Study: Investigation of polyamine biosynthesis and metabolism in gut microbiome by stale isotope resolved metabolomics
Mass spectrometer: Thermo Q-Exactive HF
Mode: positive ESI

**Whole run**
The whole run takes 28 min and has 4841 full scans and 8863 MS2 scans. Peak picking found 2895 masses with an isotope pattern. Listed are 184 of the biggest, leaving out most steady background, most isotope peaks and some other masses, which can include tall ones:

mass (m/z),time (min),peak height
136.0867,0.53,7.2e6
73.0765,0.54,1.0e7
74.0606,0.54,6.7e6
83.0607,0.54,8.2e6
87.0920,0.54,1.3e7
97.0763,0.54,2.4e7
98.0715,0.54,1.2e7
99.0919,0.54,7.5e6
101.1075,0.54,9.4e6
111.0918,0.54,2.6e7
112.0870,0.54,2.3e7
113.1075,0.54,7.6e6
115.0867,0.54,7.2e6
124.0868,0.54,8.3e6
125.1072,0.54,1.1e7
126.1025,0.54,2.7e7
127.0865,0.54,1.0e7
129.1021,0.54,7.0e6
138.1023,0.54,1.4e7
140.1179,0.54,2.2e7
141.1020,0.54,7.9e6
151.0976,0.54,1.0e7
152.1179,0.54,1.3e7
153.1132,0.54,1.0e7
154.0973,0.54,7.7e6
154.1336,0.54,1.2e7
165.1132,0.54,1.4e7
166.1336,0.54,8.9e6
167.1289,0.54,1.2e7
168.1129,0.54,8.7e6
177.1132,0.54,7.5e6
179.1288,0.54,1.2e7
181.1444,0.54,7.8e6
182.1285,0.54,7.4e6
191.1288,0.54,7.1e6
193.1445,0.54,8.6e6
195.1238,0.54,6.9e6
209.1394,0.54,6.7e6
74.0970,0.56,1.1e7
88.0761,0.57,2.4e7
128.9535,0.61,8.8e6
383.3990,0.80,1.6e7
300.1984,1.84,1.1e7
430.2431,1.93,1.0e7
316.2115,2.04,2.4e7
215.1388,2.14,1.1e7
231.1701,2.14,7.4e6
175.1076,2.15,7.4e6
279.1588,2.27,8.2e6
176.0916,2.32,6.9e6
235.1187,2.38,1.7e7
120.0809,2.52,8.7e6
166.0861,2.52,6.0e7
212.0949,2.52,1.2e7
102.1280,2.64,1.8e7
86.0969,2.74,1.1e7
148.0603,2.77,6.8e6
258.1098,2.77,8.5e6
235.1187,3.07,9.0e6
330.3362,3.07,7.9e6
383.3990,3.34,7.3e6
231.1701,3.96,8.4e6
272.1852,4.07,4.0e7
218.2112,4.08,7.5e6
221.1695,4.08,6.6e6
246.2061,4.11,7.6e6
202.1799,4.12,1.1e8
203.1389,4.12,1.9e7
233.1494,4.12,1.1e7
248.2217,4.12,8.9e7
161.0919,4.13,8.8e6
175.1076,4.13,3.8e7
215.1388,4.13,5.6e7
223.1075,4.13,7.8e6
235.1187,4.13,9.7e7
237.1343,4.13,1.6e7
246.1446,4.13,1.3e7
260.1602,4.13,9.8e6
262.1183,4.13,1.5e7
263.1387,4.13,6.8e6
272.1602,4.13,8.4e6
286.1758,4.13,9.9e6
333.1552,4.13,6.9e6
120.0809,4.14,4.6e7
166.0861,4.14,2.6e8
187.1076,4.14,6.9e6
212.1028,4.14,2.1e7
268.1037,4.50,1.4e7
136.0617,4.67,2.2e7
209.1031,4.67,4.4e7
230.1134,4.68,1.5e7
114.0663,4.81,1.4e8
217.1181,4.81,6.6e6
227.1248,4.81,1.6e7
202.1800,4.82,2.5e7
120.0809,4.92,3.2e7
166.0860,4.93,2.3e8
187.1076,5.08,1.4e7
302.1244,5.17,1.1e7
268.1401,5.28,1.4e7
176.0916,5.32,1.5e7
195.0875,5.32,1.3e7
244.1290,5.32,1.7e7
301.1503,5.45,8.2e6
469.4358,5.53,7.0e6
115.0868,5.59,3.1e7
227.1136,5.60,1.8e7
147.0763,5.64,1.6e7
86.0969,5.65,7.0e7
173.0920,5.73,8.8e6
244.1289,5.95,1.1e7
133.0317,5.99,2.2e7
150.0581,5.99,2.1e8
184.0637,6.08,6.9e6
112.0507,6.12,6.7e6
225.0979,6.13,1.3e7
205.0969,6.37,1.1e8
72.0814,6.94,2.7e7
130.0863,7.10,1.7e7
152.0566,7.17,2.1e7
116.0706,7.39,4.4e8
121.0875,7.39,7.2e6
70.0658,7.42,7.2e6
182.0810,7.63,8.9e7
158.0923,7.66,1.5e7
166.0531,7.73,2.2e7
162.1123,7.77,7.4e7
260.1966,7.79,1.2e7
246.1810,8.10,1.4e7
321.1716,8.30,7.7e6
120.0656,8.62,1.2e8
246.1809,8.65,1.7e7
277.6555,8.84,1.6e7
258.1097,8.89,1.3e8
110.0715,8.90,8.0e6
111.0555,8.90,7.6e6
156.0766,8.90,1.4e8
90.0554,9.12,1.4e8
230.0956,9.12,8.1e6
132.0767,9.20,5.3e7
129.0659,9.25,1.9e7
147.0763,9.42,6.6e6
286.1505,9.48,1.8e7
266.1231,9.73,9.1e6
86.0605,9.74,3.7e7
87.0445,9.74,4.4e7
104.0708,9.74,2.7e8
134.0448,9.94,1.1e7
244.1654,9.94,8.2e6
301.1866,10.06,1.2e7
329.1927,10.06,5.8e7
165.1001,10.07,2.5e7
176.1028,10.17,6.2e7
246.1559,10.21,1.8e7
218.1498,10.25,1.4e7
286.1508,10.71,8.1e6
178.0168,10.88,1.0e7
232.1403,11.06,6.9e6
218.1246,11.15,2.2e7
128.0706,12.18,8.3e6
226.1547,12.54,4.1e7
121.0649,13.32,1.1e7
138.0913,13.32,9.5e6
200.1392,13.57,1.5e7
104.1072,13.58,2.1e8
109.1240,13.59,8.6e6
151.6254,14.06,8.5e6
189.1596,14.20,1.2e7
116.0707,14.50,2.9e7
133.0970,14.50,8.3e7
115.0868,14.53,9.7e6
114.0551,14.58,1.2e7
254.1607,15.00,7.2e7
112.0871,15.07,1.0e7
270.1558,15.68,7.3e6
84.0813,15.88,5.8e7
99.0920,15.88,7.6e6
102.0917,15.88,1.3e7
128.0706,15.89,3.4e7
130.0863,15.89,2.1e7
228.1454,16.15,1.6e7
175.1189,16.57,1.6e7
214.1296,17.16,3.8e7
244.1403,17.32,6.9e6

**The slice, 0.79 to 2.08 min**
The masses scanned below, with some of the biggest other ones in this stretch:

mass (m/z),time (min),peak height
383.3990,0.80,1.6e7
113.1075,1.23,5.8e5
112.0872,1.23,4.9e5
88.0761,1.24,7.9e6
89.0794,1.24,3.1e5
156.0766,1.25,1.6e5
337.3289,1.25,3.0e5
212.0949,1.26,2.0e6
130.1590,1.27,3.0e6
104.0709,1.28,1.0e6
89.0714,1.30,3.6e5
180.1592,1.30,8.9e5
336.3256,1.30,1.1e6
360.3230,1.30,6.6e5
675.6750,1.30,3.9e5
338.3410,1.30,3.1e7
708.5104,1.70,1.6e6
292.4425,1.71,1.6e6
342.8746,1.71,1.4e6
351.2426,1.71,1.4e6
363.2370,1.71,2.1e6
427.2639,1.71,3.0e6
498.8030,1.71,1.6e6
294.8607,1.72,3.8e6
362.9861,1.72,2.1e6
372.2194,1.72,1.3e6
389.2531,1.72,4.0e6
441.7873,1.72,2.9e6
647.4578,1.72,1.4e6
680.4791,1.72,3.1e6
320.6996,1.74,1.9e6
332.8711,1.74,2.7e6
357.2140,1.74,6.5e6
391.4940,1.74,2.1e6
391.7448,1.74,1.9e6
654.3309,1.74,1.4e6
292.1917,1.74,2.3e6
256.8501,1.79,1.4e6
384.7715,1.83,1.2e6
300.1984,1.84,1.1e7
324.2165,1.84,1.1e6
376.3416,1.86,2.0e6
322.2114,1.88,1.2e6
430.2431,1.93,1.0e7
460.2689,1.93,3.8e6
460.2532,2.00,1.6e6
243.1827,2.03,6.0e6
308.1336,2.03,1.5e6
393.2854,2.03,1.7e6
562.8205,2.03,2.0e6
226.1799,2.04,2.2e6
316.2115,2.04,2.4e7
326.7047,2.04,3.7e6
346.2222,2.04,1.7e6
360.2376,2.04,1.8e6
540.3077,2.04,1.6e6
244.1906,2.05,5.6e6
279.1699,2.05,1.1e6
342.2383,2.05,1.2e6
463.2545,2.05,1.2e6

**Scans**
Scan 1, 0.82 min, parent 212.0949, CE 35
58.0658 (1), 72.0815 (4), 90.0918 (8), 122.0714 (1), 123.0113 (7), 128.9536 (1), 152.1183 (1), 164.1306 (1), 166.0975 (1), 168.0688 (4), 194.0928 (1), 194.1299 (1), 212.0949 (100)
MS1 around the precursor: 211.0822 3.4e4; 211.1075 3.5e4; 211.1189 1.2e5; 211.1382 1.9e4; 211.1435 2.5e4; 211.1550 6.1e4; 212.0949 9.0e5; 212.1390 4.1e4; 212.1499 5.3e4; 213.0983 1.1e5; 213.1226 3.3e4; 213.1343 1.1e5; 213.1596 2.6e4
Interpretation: Composition C7H18NO4S+; not identified further. Likely class: Organic sulfonic acids and derivatives.
Fragment ions: m/z 58.0658 C3H8N+; m/z 72.0815 C4H10N+; m/z 90.0918 C4H12NO+; m/z 123.0113 C3H7O3S+ loss of C4H11NO; m/z 168.0688 C5H14NO3S+ loss of C2H4O; m/z 212.0949 C7H18NO4S+ precursor

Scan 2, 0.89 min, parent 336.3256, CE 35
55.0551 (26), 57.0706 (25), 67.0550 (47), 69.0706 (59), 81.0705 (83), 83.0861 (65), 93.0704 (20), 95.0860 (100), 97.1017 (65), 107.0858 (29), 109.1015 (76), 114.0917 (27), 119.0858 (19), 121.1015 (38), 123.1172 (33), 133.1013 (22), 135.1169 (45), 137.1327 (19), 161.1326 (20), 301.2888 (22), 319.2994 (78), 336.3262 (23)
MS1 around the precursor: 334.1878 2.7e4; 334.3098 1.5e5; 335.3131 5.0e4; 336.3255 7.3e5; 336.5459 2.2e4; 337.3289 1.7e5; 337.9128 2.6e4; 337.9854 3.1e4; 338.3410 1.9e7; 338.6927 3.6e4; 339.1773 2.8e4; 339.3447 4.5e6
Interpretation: Likely formula C22H41NO ([M+H]+, ion C22H42NO+).
Fragment ions: m/z 55.0551 C4H7+; m/z 57.0706 C4H9+; m/z 67.0550 C5H7+; m/z 69.0706 C5H9+; m/z 81.0705 C6H9+; m/z 83.0861 C6H11+; m/z 93.0704 C7H9+; m/z 95.0860 C7H11+; m/z 97.1017 C7H13+; m/z 107.0858 C8H11+; m/z 109.1015 C8H13+; m/z 114.0917 C6H12NO+; m/z 119.0858 C9H11+; m/z 121.1015 C9H13+; m/z 123.1172 C9H15+; m/z 133.1013 C10H13+; m/z 135.1169 C10H15+; m/z 137.1327 C10H17+; m/z 161.1326 C12H17+; m/z 301.2888 C22H37+ loss of H2O + NH3; m/z 319.2994 C22H39O+ loss of NH3; m/z 336.3262 C22H42NO+ precursor

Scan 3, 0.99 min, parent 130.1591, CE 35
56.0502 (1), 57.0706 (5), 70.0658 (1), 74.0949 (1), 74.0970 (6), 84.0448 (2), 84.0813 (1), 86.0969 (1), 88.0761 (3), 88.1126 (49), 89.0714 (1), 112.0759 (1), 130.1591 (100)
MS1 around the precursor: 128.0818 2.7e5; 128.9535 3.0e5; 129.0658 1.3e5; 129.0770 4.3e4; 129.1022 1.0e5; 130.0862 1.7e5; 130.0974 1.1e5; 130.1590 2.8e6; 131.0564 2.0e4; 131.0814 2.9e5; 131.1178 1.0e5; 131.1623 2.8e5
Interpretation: Composition C8H20N+; not identified further. Likely class: Organonitrogen compounds.
Fragment ions: m/z 57.0706 C4H9+ loss of C4H11N; m/z 74.0970 C4H12N+ loss of C4H8; m/z 88.1126 C5H14N+ loss of C3H6; m/z 130.1591 C8H20N+ precursor

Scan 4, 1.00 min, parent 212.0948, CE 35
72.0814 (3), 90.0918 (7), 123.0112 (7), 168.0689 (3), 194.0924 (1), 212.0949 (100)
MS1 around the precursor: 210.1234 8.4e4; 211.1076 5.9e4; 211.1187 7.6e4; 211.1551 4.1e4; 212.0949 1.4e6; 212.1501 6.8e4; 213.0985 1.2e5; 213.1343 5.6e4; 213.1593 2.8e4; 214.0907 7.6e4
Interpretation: Composition C7H18NO4S+; not identified further. Likely class: Organic sulfonic acids and derivatives.
Fragment ions: m/z 72.0814 C4H10N+; m/z 90.0918 C4H12NO+; m/z 123.0112 C3H7O3S+ loss of C4H11NO; m/z 168.0689 C5H14NO3S+ loss of C2H4O; m/z 212.0949 C7H18NO4S+ precursor

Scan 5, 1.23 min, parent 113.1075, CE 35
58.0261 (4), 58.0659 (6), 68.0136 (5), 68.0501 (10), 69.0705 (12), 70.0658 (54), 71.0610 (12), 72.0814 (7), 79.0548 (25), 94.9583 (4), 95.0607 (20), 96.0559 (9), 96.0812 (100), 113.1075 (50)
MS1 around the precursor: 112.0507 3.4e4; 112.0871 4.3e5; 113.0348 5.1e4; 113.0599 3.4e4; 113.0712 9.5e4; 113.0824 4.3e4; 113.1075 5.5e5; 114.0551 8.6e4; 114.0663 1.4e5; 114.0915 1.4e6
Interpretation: Likely formula C6H12N2 ([M+H]+, ion C6H13N2+).
Fragment ions: m/z 58.0659 C3H8N+ loss of C3H5N; m/z 68.0501 C4H6N+ loss of C2H7N; m/z 69.0705 C5H9+ loss of CH4N2; m/z 70.0658 C4H8N+ loss of C2H5N; m/z 71.0610 C3H7N2+ loss of C3H6; m/z 72.0814 C4H10N+ loss of C2H3N; m/z 96.0812 C6H10N+ loss of NH3; m/z 113.1075 C6H13N2+ precursor

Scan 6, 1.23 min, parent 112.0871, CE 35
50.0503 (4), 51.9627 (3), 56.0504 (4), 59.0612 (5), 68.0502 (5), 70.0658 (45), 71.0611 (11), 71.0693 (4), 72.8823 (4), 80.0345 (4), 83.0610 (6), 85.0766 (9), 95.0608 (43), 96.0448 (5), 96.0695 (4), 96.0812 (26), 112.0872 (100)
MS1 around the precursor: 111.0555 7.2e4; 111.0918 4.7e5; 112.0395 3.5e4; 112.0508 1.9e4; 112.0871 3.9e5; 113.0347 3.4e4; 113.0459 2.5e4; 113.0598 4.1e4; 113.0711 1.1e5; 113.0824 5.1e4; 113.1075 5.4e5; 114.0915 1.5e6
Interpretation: Likely formula C5H9N3 ([M+H]+, ion C5H10N3+).
Fragment ions: m/z 56.0504 C3H6N+ loss of C2H4N2; m/z 59.0612 C2H7N2+ loss of C3H3N; m/z 68.0502 C4H6N+ loss of CH4N2; m/z 70.0658 C4H8N+ loss of CH2N2; m/z 71.0611 C3H7N2+ loss of C2H3N; m/z 83.0610 C4H7N2+ loss of CH3N; m/z 85.0766 C4H9N2+ loss of HCN; m/z 95.0608 C5H7N2+ loss of NH3; m/z 112.0872 C5H10N3+ precursor

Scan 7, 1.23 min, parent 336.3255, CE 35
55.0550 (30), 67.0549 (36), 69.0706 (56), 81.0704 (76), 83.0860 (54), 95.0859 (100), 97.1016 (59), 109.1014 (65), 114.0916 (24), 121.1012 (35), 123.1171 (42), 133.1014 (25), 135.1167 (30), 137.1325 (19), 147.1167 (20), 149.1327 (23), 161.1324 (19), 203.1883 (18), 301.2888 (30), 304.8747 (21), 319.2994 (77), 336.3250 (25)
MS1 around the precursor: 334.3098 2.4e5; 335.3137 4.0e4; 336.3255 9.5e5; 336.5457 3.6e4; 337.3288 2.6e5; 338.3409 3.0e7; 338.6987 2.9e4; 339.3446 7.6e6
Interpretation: Likely formula C22H41NO ([M+H]+, ion C22H42NO+).
Fragment ions: m/z 55.0550 C4H7+; m/z 67.0549 C5H7+; m/z 69.0706 C5H9+; m/z 81.0704 C6H9+; m/z 83.0860 C6H11+; m/z 95.0859 C7H11+; m/z 97.1016 C7H13+; m/z 109.1014 C8H13+; m/z 114.0916 C6H12NO+; m/z 121.1012 C9H13+; m/z 123.1171 C9H15+; m/z 133.1014 C10H13+; m/z 135.1167 C10H15+; m/z 137.1325 C10H17+; m/z 147.1167 C11H15+; m/z 149.1327 C11H17+; m/z 161.1324 C12H17+; m/z 301.2888 C22H37+ loss of H2O + NH3; m/z 319.2994 C22H39O+ loss of NH3; m/z 336.3250 C22H42NO+ precursor

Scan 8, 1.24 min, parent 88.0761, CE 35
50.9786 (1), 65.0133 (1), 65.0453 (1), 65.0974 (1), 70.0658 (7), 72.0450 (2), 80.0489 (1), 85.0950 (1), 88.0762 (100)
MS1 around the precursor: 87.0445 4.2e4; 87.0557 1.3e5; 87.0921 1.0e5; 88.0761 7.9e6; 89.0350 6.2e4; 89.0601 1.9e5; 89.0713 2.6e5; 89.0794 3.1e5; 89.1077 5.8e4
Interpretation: Losses from the precursor: H2O to 70.0658. Small ions: 72.0450 C3H6NO+, 70.0658 C4H8N+.

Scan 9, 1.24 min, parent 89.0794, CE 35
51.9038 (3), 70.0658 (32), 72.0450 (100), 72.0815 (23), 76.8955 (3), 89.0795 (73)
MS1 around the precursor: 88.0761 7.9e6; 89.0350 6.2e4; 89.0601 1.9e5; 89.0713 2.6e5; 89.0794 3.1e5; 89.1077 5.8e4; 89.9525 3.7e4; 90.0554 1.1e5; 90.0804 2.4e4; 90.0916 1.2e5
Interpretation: No annotation. The spectrum may be mixed.

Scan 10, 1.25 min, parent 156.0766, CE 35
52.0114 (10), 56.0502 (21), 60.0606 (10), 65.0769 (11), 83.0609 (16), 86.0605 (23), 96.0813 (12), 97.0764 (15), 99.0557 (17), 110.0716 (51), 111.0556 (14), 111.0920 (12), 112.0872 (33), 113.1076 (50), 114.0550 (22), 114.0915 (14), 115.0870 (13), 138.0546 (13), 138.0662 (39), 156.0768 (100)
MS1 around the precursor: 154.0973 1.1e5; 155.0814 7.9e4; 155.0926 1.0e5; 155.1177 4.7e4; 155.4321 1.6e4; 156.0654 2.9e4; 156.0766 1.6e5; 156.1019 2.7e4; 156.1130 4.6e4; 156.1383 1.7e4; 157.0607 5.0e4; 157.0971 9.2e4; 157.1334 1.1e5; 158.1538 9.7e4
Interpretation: Composition C6H10N3O2+; not identified further.
Fragment ions: m/z 56.0502 C3H6N+; m/z 83.0609 C4H7N2+ loss of C2H3NO2; m/z 86.0605 C4H8NO+ loss of C2H2N2O; m/z 97.0764 C5H9N2+ loss of CHNO2; m/z 99.0557 C4H7N2O+ loss of C2H3NO; m/z 110.0716 C5H8N3+ loss of CH2O2; m/z 111.0556 C5H7N2O+ loss of CH3NO; m/z 112.0872 C5H10N3+ loss of CO2; m/z 114.0550 C5H8NO2+ loss of CH2N2; m/z 138.0662 C6H8N3O+ loss of H2O; m/z 156.0768 C6H10N3O2+ precursor
Candidates for C6H9N3O2 [M+H]+, with the chance of each: histidine, NC(Cc1c[nH]cn1)C(=O)O (13%); other (87%)

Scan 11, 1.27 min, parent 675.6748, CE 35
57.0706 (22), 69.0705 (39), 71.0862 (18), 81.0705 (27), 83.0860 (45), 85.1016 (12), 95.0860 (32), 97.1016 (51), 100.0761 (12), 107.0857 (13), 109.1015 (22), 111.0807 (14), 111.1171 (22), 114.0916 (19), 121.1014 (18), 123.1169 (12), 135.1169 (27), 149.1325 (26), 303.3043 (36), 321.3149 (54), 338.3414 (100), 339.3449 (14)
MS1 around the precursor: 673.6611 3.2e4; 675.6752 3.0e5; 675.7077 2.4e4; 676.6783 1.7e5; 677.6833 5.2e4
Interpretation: Composition C44H87N2O2+; not identified further. Likely class: Fatty Acyls.
Fragment ions: m/z 57.0706 C4H9+; m/z 69.0705 C5H9+; m/z 71.0862 C5H11+; m/z 81.0705 C6H9+; m/z 83.0860 C6H11+; m/z 85.1016 C6H13+; m/z 95.0860 C7H11+; m/z 97.1016 C7H13+; m/z 100.0761 C5H10NO+; m/z 107.0857 C8H11+; m/z 109.1015 C8H13+; m/z 111.0807 C7H11O+; m/z 111.1171 C8H15+; m/z 114.0916 C6H12NO+; m/z 121.1014 C9H13+; m/z 123.1169 C9H15+; m/z 135.1169 C10H15+; m/z 149.1325 C11H17+; m/z 321.3149 C22H41O+; m/z 338.3414 C22H44NO+

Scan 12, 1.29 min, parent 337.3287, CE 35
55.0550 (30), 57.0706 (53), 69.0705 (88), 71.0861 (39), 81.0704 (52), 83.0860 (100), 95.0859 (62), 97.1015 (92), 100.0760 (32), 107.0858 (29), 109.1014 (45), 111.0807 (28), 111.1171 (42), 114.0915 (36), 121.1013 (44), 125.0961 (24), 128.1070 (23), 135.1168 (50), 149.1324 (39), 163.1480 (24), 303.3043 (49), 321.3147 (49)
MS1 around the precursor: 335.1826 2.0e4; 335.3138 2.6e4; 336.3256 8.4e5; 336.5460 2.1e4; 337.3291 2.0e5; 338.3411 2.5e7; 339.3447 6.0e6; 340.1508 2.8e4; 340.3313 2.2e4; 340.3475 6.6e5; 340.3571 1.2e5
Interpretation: Probably FA 22:2 amide, C22H41NO, as [M+H]+. The selected precursor is its M+1 isotope peak.

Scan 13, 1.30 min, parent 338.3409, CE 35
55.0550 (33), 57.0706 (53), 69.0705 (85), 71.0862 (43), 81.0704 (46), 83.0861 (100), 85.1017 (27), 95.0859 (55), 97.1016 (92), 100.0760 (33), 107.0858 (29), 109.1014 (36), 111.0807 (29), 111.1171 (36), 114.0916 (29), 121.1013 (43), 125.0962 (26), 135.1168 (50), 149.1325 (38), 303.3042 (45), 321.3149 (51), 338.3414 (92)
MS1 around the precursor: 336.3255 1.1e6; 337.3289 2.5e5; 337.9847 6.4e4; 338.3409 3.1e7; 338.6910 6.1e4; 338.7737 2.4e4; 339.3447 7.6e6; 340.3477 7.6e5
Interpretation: Composition C22H44NO+; not identified further. Likely class: Fatty Acyls. May be an in-source fragment.
Fragment ions: m/z 55.0550 C4H7+; m/z 57.0706 C4H9+; m/z 69.0705 C5H9+; m/z 71.0862 C5H11+; m/z 81.0704 C6H9+; m/z 83.0861 C6H11+; m/z 85.1017 C6H13+; m/z 95.0859 C7H11+; m/z 97.1016 C7H13+; m/z 100.0760 C5H10NO+; m/z 107.0858 C8H11+; m/z 109.1014 C8H13+; m/z 111.0807 C7H11O+; m/z 111.1171 C8H15+; m/z 114.0916 C6H12NO+; m/z 121.1013 C9H13+; m/z 125.0962 C8H13O+; m/z 135.1168 C10H15+; m/z 149.1325 C11H17+; m/z 321.3149 C22H41O+ loss of NH3; m/z 338.3414 C22H44NO+ precursor

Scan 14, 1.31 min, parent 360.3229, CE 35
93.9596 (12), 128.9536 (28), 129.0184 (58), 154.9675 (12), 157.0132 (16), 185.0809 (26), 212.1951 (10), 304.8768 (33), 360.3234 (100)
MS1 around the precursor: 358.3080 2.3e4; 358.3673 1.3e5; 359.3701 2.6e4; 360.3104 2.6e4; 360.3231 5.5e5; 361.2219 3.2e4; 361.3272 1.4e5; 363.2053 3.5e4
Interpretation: Composition C22H43NNaO+; not identified further. Another ion of the same compound would help confirm this.

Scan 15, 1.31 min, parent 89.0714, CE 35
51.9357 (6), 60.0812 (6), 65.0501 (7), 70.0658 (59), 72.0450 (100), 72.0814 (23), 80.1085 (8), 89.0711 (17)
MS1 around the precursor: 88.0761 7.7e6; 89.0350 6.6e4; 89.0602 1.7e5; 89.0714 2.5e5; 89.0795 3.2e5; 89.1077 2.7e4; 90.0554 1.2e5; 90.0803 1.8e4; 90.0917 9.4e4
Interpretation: Likely formula C3H8N2O ([M+H]+, ion C3H9N2O+). The spectrum may be mixed.
Fragment ions: m/z 72.0450 C3H6NO+ loss of NH3; m/z 89.0711 C3H9N2O+ precursor
Candidates for C3H8N2O [M+H]+, with the chance of each: 1,1-Dimethylurea, CN(C)C(N)=O (11%); beta-alaninamide, NCCC(N)=O (6%); alaninamide, CC(N)C(N)=O (4%); other (79%)

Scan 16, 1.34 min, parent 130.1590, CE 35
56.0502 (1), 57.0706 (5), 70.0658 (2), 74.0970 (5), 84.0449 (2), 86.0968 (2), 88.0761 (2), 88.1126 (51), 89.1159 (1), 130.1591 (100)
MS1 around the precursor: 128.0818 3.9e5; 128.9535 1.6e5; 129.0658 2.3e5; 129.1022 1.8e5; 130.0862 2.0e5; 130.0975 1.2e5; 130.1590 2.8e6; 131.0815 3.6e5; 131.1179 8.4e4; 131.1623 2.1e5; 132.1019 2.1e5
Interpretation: Composition C8H20N+; not identified further. Likely class: Organonitrogen compounds.
Fragment ions: m/z 57.0706 C4H9+ loss of C4H11N; m/z 74.0970 C4H12N+ loss of C4H8; m/z 88.1126 C5H14N+ loss of C3H6; m/z 130.1591 C8H20N+ precursor

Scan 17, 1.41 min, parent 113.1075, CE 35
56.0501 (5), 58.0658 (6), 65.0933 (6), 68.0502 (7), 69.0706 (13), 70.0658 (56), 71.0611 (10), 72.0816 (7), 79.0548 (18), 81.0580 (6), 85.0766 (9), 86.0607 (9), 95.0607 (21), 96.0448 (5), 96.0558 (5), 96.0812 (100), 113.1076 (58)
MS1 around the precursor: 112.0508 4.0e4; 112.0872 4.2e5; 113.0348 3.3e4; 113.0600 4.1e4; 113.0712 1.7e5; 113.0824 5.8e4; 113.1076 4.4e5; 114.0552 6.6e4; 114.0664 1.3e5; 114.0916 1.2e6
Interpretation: Likely formula C6H12N2 ([M+H]+, ion C6H13N2+).
Fragment ions: m/z 56.0501 C3H6N+ loss of C3H7N; m/z 58.0658 C3H8N+ loss of C3H5N; m/z 68.0502 C4H6N+ loss of C2H7N; m/z 69.0706 C5H9+ loss of CH4N2; m/z 70.0658 C4H8N+ loss of C2H5N; m/z 71.0611 C3H7N2+ loss of C3H6; m/z 72.0816 C4H10N+ loss of C2H3N; m/z 85.0766 C4H9N2+ loss of C2H4; m/z 96.0812 C6H10N+ loss of NH3; m/z 113.1076 C6H13N2+ precursor

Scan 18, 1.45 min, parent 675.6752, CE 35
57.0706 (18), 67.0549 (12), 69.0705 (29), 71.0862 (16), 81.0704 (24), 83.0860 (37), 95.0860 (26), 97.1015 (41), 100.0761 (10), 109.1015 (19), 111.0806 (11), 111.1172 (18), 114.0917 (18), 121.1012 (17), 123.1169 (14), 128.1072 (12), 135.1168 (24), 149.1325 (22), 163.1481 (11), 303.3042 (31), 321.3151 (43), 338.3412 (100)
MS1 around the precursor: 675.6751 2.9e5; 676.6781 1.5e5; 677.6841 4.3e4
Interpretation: Composition C44H87N2O2+; not identified further. Likely class: Fatty Acyls.
Fragment ions: m/z 57.0706 C4H9+; m/z 67.0549 C5H7+; m/z 69.0705 C5H9+; m/z 71.0862 C5H11+; m/z 81.0704 C6H9+; m/z 83.0860 C6H11+; m/z 95.0860 C7H11+; m/z 97.1015 C7H13+; m/z 100.0761 C5H10NO+; m/z 109.1015 C8H13+; m/z 111.0806 C7H11O+; m/z 111.1172 C8H15+; m/z 114.0917 C6H12NO+; m/z 121.1012 C9H13+; m/z 123.1169 C9H15+; m/z 128.1072 C7H14NO+; m/z 135.1168 C10H15+; m/z 149.1325 C11H17+; m/z 163.1481 C12H19+; m/z 321.3151 C22H41O+

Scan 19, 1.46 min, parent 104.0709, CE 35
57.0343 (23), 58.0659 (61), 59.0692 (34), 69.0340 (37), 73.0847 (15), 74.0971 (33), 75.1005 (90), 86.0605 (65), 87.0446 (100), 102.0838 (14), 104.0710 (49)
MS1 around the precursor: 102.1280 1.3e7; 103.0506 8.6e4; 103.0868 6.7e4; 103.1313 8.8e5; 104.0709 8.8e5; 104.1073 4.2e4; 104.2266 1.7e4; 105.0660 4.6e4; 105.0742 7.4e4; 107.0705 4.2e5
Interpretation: Likely formula C4H9NO2 ([M+H]+, ion C4H10NO2+).
Fragment ions: m/z 57.0343 C3H5O+ loss of CH5NO; m/z 58.0659 C3H8N+ loss of CH2O2; m/z 69.0340 C4H5O+ loss of H2O + NH3; m/z 86.0605 C4H8NO+ loss of H2O; m/z 87.0446 C4H7O2+ loss of NH3; m/z 104.0710 C4H10NO2+ precursor
Candidates for C4H9NO2 [M+H]+, with the chance of each: 3-aminoisobutanoic acid, CC(CN)C(=O)O (39%); gamma-Aminobutyric acid, NCCCC(=O)O (8%); other (53%)

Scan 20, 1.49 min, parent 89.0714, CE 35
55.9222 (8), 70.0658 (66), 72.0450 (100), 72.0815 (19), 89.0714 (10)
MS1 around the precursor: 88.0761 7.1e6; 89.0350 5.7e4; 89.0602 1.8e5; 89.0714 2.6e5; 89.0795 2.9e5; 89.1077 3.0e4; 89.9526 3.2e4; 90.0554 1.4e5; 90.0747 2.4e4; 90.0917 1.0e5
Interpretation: Likely formula C3H8N2O ([M+H]+, ion C3H9N2O+). The spectrum may be mixed.
Fragment ions: m/z 72.0450 C3H6NO+ loss of NH3; m/z 89.0714 C3H9N2O+ precursor
Candidates for C3H8N2O [M+H]+, with the chance of each: 1,1-Dimethylurea, CN(C)C(N)=O (11%); beta-alaninamide, NCCC(N)=O (6%); alaninamide, CC(N)C(N)=O (4%); other (79%)

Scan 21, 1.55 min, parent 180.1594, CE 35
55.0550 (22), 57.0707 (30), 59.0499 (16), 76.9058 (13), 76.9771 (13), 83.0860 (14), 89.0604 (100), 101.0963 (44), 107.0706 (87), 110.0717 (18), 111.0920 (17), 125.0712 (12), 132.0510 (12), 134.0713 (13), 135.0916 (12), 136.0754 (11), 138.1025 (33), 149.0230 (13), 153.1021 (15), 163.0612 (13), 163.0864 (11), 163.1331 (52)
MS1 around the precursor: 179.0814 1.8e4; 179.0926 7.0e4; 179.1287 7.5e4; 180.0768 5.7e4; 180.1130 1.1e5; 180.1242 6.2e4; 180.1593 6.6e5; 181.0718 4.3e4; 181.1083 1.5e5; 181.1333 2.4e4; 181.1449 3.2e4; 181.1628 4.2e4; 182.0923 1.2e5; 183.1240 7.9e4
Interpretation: Best ion formula, uncertain: C8H22NO3+.
Fragment ions: m/z 55.0550 C4H7+; m/z 57.0707 C4H9+; m/z 59.0499 C3H7O+; m/z 83.0860 C6H11+; m/z 89.0604 C4H9O2+; m/z 101.0963 C6H13O+; m/z 107.0706 C4H11O3+ loss of C4H11N; m/z 163.1331 C8H19O3+ loss of NH3

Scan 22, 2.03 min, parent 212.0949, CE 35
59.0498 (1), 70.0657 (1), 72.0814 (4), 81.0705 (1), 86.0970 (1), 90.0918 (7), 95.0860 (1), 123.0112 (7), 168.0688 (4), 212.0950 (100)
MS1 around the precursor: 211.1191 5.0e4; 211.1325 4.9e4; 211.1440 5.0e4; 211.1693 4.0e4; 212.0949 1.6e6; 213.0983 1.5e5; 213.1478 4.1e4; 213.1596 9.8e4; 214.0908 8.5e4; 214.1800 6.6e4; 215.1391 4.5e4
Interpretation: Composition C7H18NO4S+; not identified further. Likely class: Organic sulfonic acids and derivatives.
Fragment ions: m/z 59.0498 C3H7O+; m/z 70.0657 C4H8N+; m/z 72.0814 C4H10N+; m/z 81.0705 C6H9+; m/z 86.0970 C5H12N+; m/z 90.0918 C4H12NO+; m/z 95.0860 C7H11+; m/z 123.0112 C3H7O3S+ loss of C4H11NO; m/z 168.0688 C5H14NO3S+ loss of C2H4O; m/z 212.0950 C7H18NO4S+ precursor

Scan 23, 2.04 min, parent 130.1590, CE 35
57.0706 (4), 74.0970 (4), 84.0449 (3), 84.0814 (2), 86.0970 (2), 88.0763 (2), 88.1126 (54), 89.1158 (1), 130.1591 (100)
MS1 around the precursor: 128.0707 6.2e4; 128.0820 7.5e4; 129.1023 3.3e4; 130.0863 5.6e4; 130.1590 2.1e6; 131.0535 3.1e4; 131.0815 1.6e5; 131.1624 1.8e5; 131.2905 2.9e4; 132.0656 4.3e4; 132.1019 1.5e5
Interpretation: Composition C8H20N+; not identified further. Likely class: Organonitrogen compounds.
Fragment ions: m/z 57.0706 C4H9+ loss of C4H11N; m/z 74.0970 C4H12N+ loss of C4H8; m/z 88.1126 C5H14N+ loss of C3H6; m/z 130.1591 C8H20N+ precursor

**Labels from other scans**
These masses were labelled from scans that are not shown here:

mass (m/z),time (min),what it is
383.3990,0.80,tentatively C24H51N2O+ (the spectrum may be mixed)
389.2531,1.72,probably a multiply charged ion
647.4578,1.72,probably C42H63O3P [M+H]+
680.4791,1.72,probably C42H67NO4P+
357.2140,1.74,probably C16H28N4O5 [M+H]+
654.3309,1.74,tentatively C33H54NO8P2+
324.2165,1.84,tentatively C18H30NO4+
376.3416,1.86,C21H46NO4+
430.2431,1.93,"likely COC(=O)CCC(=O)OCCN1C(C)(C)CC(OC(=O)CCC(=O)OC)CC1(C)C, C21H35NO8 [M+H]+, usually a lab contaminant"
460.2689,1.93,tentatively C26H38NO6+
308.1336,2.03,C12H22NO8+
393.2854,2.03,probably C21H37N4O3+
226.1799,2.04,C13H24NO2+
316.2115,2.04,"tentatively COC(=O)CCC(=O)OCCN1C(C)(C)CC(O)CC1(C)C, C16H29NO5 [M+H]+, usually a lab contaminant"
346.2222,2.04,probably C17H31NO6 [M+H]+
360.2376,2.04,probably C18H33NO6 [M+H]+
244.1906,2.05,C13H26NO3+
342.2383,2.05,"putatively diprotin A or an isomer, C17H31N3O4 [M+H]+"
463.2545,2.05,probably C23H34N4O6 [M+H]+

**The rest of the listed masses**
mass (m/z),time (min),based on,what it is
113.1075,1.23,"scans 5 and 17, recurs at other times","probably C6H12N2 [M+H]+ (perhaps background, or a peak's tail)"
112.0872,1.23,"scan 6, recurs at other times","probably C5H9N3 [M+H]+ (perhaps background, or a peak's tail)"
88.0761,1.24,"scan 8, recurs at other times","no label (perhaps background, or a peak's tail)"
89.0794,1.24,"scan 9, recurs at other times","no label (perhaps background, or a peak's tail)"
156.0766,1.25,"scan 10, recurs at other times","C6H10N3O2+ (perhaps background, or a peak's tail)"
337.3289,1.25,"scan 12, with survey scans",probably an isotope peak of 336.3256
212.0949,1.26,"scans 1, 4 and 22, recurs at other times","C7H18NO4S+ (perhaps background, or a peak's tail)"
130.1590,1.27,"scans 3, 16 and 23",C8H20N+
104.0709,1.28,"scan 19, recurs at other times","probably C4H9NO2 [M+H]+ (perhaps background, or a peak's tail)"
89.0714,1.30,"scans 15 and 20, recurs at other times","probably C3H8N2O [M+H]+ (the spectrum may be mixed) (perhaps background, or a peak's tail)"
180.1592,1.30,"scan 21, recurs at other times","tentatively C8H22NO3+ (perhaps background, or a peak's tail)"
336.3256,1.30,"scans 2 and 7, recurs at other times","probably C22H41NO [M+H]+ (perhaps background, or a peak's tail)"
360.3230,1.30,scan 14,probably C22H43NNaO+
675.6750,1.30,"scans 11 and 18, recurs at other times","C44H87N2O2+ (perhaps background, or a peak's tail)"
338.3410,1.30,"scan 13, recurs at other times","C22H44NO+ (perhaps background, or a peak's tail)"
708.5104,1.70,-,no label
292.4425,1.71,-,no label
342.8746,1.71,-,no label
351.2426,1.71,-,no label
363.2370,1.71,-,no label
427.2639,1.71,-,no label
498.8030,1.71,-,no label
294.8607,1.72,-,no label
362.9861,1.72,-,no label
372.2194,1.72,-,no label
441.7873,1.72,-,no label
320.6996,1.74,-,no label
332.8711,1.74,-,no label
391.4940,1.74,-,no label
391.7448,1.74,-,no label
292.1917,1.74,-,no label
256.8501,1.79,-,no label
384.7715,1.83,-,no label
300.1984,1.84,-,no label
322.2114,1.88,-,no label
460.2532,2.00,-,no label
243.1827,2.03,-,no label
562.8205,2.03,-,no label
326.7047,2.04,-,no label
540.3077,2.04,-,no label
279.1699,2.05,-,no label